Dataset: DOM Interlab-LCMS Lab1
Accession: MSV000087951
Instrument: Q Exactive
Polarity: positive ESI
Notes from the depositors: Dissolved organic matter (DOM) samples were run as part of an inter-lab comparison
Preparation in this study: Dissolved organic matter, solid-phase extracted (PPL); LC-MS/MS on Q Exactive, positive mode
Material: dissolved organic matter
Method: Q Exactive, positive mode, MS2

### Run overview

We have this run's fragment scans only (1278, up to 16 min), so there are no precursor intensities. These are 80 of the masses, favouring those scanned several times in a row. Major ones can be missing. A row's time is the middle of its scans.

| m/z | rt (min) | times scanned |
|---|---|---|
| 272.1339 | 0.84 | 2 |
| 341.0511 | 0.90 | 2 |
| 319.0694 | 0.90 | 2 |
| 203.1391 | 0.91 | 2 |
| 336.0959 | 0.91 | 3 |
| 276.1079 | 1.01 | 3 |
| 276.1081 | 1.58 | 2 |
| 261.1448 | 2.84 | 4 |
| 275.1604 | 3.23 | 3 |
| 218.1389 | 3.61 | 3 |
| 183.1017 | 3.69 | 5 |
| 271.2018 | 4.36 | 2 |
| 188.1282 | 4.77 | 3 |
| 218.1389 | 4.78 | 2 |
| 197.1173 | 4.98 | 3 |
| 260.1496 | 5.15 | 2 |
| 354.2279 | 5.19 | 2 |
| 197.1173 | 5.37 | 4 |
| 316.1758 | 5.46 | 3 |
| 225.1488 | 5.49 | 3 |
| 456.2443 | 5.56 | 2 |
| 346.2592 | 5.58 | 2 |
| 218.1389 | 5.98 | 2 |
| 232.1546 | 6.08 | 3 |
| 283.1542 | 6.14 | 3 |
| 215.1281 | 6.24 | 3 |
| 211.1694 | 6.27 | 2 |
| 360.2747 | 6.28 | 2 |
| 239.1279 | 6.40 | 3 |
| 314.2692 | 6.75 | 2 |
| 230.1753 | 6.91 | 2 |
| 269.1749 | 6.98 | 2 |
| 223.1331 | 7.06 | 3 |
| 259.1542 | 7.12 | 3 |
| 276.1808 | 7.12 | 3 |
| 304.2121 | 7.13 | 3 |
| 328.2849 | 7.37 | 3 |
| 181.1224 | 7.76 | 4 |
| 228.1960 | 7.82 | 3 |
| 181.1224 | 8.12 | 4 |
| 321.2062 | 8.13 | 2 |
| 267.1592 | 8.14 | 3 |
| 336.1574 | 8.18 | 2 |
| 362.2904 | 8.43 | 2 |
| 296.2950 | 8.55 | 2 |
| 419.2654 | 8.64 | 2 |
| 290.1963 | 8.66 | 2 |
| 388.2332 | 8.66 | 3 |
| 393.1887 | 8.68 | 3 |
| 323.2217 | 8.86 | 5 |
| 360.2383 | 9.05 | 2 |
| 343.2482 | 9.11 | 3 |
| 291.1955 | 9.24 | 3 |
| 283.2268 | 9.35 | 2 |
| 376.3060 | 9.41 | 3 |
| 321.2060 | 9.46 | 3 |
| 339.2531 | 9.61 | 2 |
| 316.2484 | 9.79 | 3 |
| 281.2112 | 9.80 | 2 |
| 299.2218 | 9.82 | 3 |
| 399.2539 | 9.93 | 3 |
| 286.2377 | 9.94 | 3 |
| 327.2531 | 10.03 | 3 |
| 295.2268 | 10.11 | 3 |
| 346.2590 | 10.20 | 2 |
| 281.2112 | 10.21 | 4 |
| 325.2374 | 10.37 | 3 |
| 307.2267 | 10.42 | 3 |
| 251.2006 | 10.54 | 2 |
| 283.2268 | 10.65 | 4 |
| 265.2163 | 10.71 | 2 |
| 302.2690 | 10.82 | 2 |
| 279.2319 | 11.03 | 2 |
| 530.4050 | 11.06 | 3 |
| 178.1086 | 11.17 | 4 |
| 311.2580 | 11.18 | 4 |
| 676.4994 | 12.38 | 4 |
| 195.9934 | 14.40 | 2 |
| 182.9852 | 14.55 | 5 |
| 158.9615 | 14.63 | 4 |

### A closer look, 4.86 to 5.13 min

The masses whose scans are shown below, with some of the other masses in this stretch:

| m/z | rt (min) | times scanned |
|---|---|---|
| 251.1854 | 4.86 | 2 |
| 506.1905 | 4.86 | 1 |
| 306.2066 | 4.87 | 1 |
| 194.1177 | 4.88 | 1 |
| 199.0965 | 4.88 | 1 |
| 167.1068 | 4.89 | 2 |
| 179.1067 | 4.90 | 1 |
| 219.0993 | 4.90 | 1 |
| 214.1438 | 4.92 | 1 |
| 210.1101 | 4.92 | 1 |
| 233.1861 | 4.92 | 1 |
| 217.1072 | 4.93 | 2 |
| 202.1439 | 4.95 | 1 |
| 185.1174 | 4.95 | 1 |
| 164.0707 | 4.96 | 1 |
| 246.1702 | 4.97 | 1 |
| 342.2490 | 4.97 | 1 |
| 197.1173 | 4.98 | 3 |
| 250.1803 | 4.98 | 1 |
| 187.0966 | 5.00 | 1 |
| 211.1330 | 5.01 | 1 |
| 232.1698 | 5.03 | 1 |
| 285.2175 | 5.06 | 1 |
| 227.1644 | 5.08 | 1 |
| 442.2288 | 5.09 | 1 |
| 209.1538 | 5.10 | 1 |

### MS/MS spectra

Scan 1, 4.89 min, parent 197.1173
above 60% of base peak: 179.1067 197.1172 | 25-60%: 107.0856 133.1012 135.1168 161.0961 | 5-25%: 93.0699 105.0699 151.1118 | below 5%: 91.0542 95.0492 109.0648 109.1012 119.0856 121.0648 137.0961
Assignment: C11H16O3, seen as [M+H]+. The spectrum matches Loliolide, C1=C2C(C)(C)CC(O)CC2(C)OC1=O (MSI level 2).
Peaks:
  91.0542 = C7H7+
  93.0699 = C7H9+
  95.0492 = C6H7O+
  105.0699 = C8H9+
  107.0856 = C8H11+
  109.0648 = C7H9O+
  109.1012 = C8H13+
  119.0856 = C9H11+
  121.0648 = C8H9O+
  133.1012 = C10H13+
  135.1168 = C10H15+
  137.0961 = C9H13O+
  151.1118 = C10H15O+
  161.0961 = C11H13O+
  179.1067 = C11H15O2+
  197.1172 = C11H17O3+ (precursor)

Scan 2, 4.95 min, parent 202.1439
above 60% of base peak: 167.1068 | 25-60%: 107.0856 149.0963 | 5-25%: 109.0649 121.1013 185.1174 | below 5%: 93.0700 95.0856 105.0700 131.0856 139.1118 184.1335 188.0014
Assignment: Ion C10H20NO3+, likely [M+NH4]+ of C10H16O3; structure open. Confidence 0.99.
Candidates for C10H16O3 [M+NH4]+, with the chance of each:
  0.17 CC(=O)CCCCC1CCC(=O)O1 (in silico)
  0.03 CC(=O)CCC1CC(=O)OC1(C)C
  0.03 6,6-dimethyl-5-(2-oxopropyl)oxan-2-one, CC(=O)CC1CCC(=O)OC1(C)C
  0.77 none of these
Peaks:
  107.0856 = C8H11+
  109.0649 = C7H9O+
  139.1118 = C9H15O+
  149.0963 = C10H13O+
  167.1068 = C10H15O2+
  185.1174 = C10H17O3+

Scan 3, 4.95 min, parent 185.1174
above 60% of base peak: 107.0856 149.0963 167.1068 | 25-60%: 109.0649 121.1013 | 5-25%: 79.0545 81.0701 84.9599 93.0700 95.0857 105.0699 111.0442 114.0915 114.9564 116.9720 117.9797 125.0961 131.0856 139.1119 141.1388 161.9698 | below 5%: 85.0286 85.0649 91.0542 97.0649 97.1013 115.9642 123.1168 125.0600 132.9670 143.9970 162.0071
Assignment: Appears at about the same time as scan 2, and together they fit one molecule, C10H16O3, as [M+NH4]+ there and [M+H]+ here. So this ion is probably C10H17O3+.
Candidates for C10H16O3 [M+H]+, with the chance of each:
  0.16 3-isopropenyl-6-oxoheptanoic acid, C=C(C)C(CCC(C)=O)CC(=O)O
  0.08 CC(=O)CCCCC1CCC(=O)O1 (in silico)
  0.76 none of these
Peaks:
  79.0545 = C6H7+
  81.0701 = C6H9+
  85.0286 = C4H5O2+
  93.0700 = C7H9+
  95.0857 = C7H11+
  97.0649 = C6H9O+
  105.0699 = C8H9+
  107.0856 = C8H11+
  109.0649 = C7H9O+
  111.0442 = C6H7O2+
  125.0961 = C8H13O+
  131.0856 = C10H11+
  139.1119 = C9H15O+
  149.0963 = C10H13O+
  167.1068 = C10H15O2+

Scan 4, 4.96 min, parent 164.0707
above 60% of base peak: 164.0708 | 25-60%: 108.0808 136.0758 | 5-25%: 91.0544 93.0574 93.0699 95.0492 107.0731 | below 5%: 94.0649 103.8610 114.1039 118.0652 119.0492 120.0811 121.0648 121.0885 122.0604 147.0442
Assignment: Ion C9H10NO2+, likely [M+H]+ of C9H9NO2; structure open. Confidence 0.86.
Peaks:
  91.0544 = C7H7+
  93.0574 = C6H7N+•
  93.0699 = C7H9+
  94.0649 = C6H8N+
  95.0492 = C6H7O+
  107.0731 = C7H9N+•
  108.0808 = C7H10N+
  118.0652 = C8H8N+
  119.0492 = C8H7O+
  120.0811 = C8H10N+
  121.0648 = C8H9O+
  122.0604 = C7H8NO+
  136.0758 = C8H10NO+
  147.0442 = C9H7O2+
  164.0708 = C9H10NO2+ (precursor)

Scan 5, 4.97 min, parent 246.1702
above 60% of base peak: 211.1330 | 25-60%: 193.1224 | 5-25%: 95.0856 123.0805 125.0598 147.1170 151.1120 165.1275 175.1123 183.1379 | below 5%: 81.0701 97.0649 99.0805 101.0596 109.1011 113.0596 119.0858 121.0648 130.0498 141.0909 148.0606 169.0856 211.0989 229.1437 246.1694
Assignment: The ion is C12H24NO4+. Confidence 1.00.
Peaks:
  95.0856 = C7H11+
  101.0596 = C5H9O2+
  123.0805 = C8H11O+
  125.0598 = C7H9O2+
  147.1170 = C11H15+
  151.1120 = C10H15O+
  165.1275 = C11H17O+
  175.1123 = C12H15O+
  183.1379 = C11H19O2+
  193.1224 = C12H17O2+
  211.1330 = C12H19O3+
  246.1694 = C12H24NO4+ (precursor)

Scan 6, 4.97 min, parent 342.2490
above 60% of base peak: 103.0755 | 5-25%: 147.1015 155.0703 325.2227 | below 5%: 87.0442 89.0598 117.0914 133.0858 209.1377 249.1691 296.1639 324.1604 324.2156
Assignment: Precursor loses NH3 to 325.2227. Fragments with one fitting formula: 103.0755 C5H11O2+.

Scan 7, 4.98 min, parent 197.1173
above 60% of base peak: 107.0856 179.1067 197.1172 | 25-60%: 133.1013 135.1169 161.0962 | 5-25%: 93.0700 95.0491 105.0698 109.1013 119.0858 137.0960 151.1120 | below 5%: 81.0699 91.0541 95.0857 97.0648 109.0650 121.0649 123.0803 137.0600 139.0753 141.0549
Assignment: Neutral formula C11H16O3 ([M+H]+); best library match Loliolide, SMILES C1(=O)C=C2C(C)(C)CC(O)CC2(C)O1.
Peaks:
  81.0699 = C6H9+
  91.0541 = C7H7+
  93.0700 = C7H9+
  95.0491 = C6H7O+
  95.0857 = C7H11+
  105.0698 = C8H9+
  107.0856 = C8H11+
  109.0650 = C7H9O+
  109.1013 = C8H13+
  119.0858 = C9H11+
  121.0649 = C8H9O+
  123.0803 = C8H11O+
  133.1013 = C10H13+
  135.1169 = C10H15+
  137.0600 = C8H9O2+
  137.0960 = C9H13O+
  151.1120 = C10H15O+
  161.0962 = C11H13O+
  179.1067 = C11H15O2+
  197.1172 = C11H17O3+ (precursor)

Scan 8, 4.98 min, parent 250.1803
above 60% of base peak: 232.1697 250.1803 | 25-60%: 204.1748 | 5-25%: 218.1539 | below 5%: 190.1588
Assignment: Ion C15H24NO2+, likely [M+H]+ of C15H23NO2; structure open. Confidence 0.97.
Candidates for C15H23NO2 [M+H]+, with the chance of each:
  0.08 10-pyridin-3-yldecanoic acid, O=C(O)CCCCCCCCCc1cccnc1
  0.04 10-pyridin-2-yldecanoic acid, O=C(O)CCCCCCCCCc1ccccn1
  0.88 none of these
Peaks:
  204.1748 = C14H22N+
  218.1539 = C14H20NO+
  232.1697 = C15H22NO+
  250.1803 = C15H24NO2+ (precursor)

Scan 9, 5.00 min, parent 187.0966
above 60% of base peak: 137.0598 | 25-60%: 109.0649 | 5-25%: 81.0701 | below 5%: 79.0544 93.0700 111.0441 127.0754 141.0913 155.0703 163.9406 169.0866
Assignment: The ion is C9H15O4+. Confidence 1.00.
Peaks:
  81.0701 = C6H9+
  109.0649 = C7H9O+
  127.0754 = C7H11O2+
  137.0598 = C8H9O2+

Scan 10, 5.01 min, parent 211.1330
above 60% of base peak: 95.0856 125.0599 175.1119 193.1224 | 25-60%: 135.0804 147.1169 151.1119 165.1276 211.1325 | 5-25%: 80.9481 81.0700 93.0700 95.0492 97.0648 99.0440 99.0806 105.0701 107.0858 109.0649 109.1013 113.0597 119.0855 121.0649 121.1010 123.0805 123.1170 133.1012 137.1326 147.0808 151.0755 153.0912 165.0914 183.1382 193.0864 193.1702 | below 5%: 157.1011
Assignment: The ion is C12H19O3+. Confidence 1.00.
Peaks:
  81.0700 = C6H9+
  93.0700 = C7H9+
  95.0492 = C6H7O+
  95.0856 = C7H11+
  97.0648 = C6H9O+
  99.0440 = C5H7O2+
  99.0806 = C6H11O+
  105.0701 = C8H9+
  107.0858 = C8H11+
  109.0649 = C7H9O+
  109.1013 = C8H13+
  113.0597 = C6H9O2+
  119.0855 = C9H11+
  121.0649 = C8H9O+
  123.0805 = C8H11O+
  123.1170 = C9H15+
  125.0599 = C7H9O2+
  133.1012 = C10H13+
  135.0804 = C9H11O+
  137.1326 = C10H17+
  147.0808 = C10H11O+
  147.1169 = C11H15+
  151.0755 = C9H11O2+
  151.1119 = C10H15O+
  153.0912 = C9H13O2+
  157.1011 = C12H13+
  165.0914 = C10H13O2+
  165.1276 = C11H17O+
  175.1119 = C12H15O+
  183.1382 = C11H19O2+
  193.1224 = C12H17O2+
  211.1325 = C12H19O3+ (precursor)

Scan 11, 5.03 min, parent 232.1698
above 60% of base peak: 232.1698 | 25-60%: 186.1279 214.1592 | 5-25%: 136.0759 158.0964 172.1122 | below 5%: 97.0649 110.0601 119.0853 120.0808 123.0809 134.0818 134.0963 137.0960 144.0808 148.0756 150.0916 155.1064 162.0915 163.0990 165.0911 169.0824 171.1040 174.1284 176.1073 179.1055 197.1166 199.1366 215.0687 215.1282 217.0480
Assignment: The ion is C15H22NO+. Confidence 1.00.
Peaks:
  97.0649 = C6H9O+
  110.0601 = C6H8NO+
  134.0963 = C9H12N+
  136.0759 = C8H10NO+
  158.0964 = C11H12N+
  162.0915 = C10H12NO+
  172.1122 = C12H14N+
  174.1284 = C12H16N+
  176.1073 = C11H14NO+
  186.1279 = C13H16N+
  214.1592 = C15H20N+
  232.1698 = C15H22NO+ (precursor)

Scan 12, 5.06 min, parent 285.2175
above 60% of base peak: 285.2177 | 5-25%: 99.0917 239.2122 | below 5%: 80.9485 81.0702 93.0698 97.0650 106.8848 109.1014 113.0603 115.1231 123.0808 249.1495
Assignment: Ion C15H29N2O3+, likely [M+H]+ of C15H28N2O3; structure open. Confidence 0.83.
Peaks:
  81.0702 = C6H9+
  93.0698 = C7H9+
  97.0650 = C6H9O+
  99.0917 = C5H11N2+
  109.1014 = C8H13+
  113.0603 = C6H9O2+
  115.1231 = C6H15N2+
  123.0808 = C8H11O+
  239.2122 = C14H27N2O+
  285.2177 = C15H29N2O3+ (precursor)

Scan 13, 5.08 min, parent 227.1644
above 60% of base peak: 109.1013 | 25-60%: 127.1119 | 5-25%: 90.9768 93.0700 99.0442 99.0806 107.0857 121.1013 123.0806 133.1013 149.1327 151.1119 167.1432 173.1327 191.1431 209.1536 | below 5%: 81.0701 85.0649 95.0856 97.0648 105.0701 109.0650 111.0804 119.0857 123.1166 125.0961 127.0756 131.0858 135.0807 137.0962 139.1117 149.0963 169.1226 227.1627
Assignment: Ion C13H23O3+, likely [M+H]+ of C13H22O3; structure open. Confidence 0.90.
Candidates for C13H22O3 [M+H]+, with the chance of each:
  0.19 6,6-dimethyl-2,5,10-undecanetrione, CC(=O)CCCC(C)(C)C(=O)CCC(C)=O
  0.81 none of these
Peaks:
  93.0700 = C7H9+
  95.0856 = C7H11+
  99.0442 = C5H7O2+
  99.0806 = C6H11O+
  107.0857 = C8H11+
  109.1013 = C8H13+
  123.0806 = C8H11O+
  127.1119 = C8H15O+
  133.1013 = C10H13+
  149.1327 = C11H17+
  151.1119 = C10H15O+
  167.1432 = C11H19O+
  169.1226 = C10H17O2+
  173.1327 = C13H17+
  191.1431 = C13H19O+
  209.1536 = C13H21O2+
  227.1627 = C13H23O3+ (precursor)

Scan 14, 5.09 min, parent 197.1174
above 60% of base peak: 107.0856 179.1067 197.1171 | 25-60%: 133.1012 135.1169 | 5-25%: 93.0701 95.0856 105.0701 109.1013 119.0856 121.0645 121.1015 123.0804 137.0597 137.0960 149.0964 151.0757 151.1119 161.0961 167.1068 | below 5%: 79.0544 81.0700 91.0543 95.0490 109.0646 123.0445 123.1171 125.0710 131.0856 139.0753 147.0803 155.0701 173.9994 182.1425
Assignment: [M+H]+ of Loliolide (C11H16O3); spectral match. C1C(O)CC2(C)OC(=O)C=C2C1(C)C Isomers are not excluded.
Peaks:
  79.0544 = C6H7+
  81.0700 = C6H9+
  91.0543 = C7H7+
  93.0701 = C7H9+
  95.0490 = C6H7O+
  95.0856 = C7H11+
  105.0701 = C8H9+
  107.0856 = C8H11+
  109.0646 = C7H9O+
  109.1013 = C8H13+
  119.0856 = C9H11+
  121.0645 = C8H9O+
  123.0445 = C7H7O2+
  123.0804 = C8H11O+
  123.1171 = C9H15+
  131.0856 = C10H11+
  133.1012 = C10H13+
  135.1169 = C10H15+
  137.0597 = C8H9O2+
  137.0960 = C9H13O+
  151.0757 = C9H11O2+
  151.1119 = C10H15O+
  161.0961 = C11H13O+
  179.1067 = C11H15O2+
  197.1171 = C11H17O3+ (precursor)

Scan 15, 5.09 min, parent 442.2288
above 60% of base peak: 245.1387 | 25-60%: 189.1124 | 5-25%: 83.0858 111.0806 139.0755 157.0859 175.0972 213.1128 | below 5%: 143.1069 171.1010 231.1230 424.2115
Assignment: Ion C18H36NO11+, likely [M+NH4]+ of C18H32O11; structure open. Confidence 0.99.
Peaks:
  83.0858 = C6H11+
  111.0806 = C7H11O+
  139.0755 = C8H11O2+
  157.0859 = C8H13O3+
  175.0972 = C8H15O4+
  189.1124 = C9H17O4+
  213.1128 = C11H17O4+
  245.1387 = C12H21O5+

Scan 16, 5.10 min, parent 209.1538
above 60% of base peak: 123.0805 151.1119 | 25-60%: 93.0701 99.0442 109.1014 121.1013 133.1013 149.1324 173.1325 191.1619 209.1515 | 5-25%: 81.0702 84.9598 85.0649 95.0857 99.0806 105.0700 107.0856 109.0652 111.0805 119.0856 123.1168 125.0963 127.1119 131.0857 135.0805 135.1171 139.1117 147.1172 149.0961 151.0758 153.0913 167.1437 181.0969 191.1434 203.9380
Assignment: Appears at about the same time as scan 13, and the two masses fit one molecule, C13H22O3, as [M+H]+ there and [M+H-H2O]+ here. So this ion is probably C13H21O2+.
Peaks:
  81.0702 = C6H9+
  85.0649 = C5H9O+
  93.0701 = C7H9+
  95.0857 = C7H11+
  99.0442 = C5H7O2+
  99.0806 = C6H11O+
  105.0700 = C8H9+
  107.0856 = C8H11+
  109.0652 = C7H9O+
  109.1014 = C8H13+
  111.0805 = C7H11O+
  119.0856 = C9H11+
  123.0805 = C8H11O+
  123.1168 = C9H15+
  125.0963 = C8H13O+
  127.1119 = C8H15O+
  131.0857 = C10H11+
  133.1013 = C10H13+
  135.0805 = C9H11O+
  135.1171 = C10H15+
  139.1117 = C9H15O+
  147.1172 = C11H15+
  149.0961 = C10H13O+
  149.1324 = C11H17+
  151.0758 = C9H11O2+
  151.1119 = C10H15O+
  153.0913 = C9H13O2+
  167.1437 = C11H19O+
  173.1325 = C13H17+
  191.1434 = C13H19O+
  209.1515 = C13H21O2+ (precursor)

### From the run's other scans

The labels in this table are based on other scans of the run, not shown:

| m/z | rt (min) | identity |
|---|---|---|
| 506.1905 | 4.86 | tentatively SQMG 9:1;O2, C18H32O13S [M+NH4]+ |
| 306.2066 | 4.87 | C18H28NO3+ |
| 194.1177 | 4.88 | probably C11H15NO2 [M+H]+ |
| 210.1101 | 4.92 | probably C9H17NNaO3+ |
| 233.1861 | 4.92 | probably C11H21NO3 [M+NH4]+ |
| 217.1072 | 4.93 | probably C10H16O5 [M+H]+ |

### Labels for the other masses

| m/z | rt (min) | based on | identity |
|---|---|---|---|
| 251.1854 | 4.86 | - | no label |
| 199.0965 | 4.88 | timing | probably [M+H-H2O]+ of the molecule that gives 217.1072 (C10H16O5) |
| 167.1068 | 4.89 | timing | probably [M+H-H2O]+ of the molecule that gives 185.1174 (C10H16O3) |
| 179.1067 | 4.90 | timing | probably [M+H-H2O]+ of the molecule that gives 197.1173 (putatively Loliolide) |
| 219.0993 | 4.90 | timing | probably [M+Na]+ of the molecule that gives 197.1173 (putatively Loliolide) |
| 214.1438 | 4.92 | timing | probably [M+NH4]+ of the molecule that gives 197.1173 (putatively Loliolide) |
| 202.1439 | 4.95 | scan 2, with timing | probably [M+NH4]+ of the molecule that gives 185.1174 (C10H16O3) |
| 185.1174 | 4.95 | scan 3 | probably C10H16O3 [M+H]+ |
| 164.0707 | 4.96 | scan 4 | probably C9H9NO2 [M+H]+ |
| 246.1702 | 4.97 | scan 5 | C12H24NO4+ |
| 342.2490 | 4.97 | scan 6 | no label |
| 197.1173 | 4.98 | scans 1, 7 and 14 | putatively Loliolide, C11H16O3 [M+H]+ |
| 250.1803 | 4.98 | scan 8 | probably C15H23NO2 [M+H]+ |
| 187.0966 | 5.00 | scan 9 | C9H15O4+ |
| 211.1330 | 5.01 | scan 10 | C12H19O3+ |
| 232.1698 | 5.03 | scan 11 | C15H22NO+ |
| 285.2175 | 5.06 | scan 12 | probably C15H28N2O3 [M+H]+ |
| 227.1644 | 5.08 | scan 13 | probably C13H22O3 [M+H]+ |
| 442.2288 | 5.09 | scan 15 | probably C18H32O11 [M+NH4]+ |
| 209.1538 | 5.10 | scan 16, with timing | probably [M+H-H2O]+ of the molecule that gives 227.1644 (C13H22O3) |

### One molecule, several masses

- At 4.93 min, 2 masses probably come from one molecule, C10H16O5: 217.1072 [M+H]+ and 199.0965 [M+H-H2O]+.
- At 4.95 min, 3 masses probably come from one molecule, C10H16O3: 185.1174 [M+H]+, 202.1439 [M+NH4]+ and 167.1068 [M+H-H2O]+.
- At 4.98 min, 4 masses probably come from one molecule, putatively Loliolide (C11H16O3): 197.1173 [M+H]+, 219.0993 [M+Na]+, 214.1438 [M+NH4]+ and 179.1067 [M+H-H2O]+.
- At 5.08 min, 2 masses probably come from one molecule, C13H22O3: 227.1644 [M+H]+ and 209.1538 [M+H-H2O]+.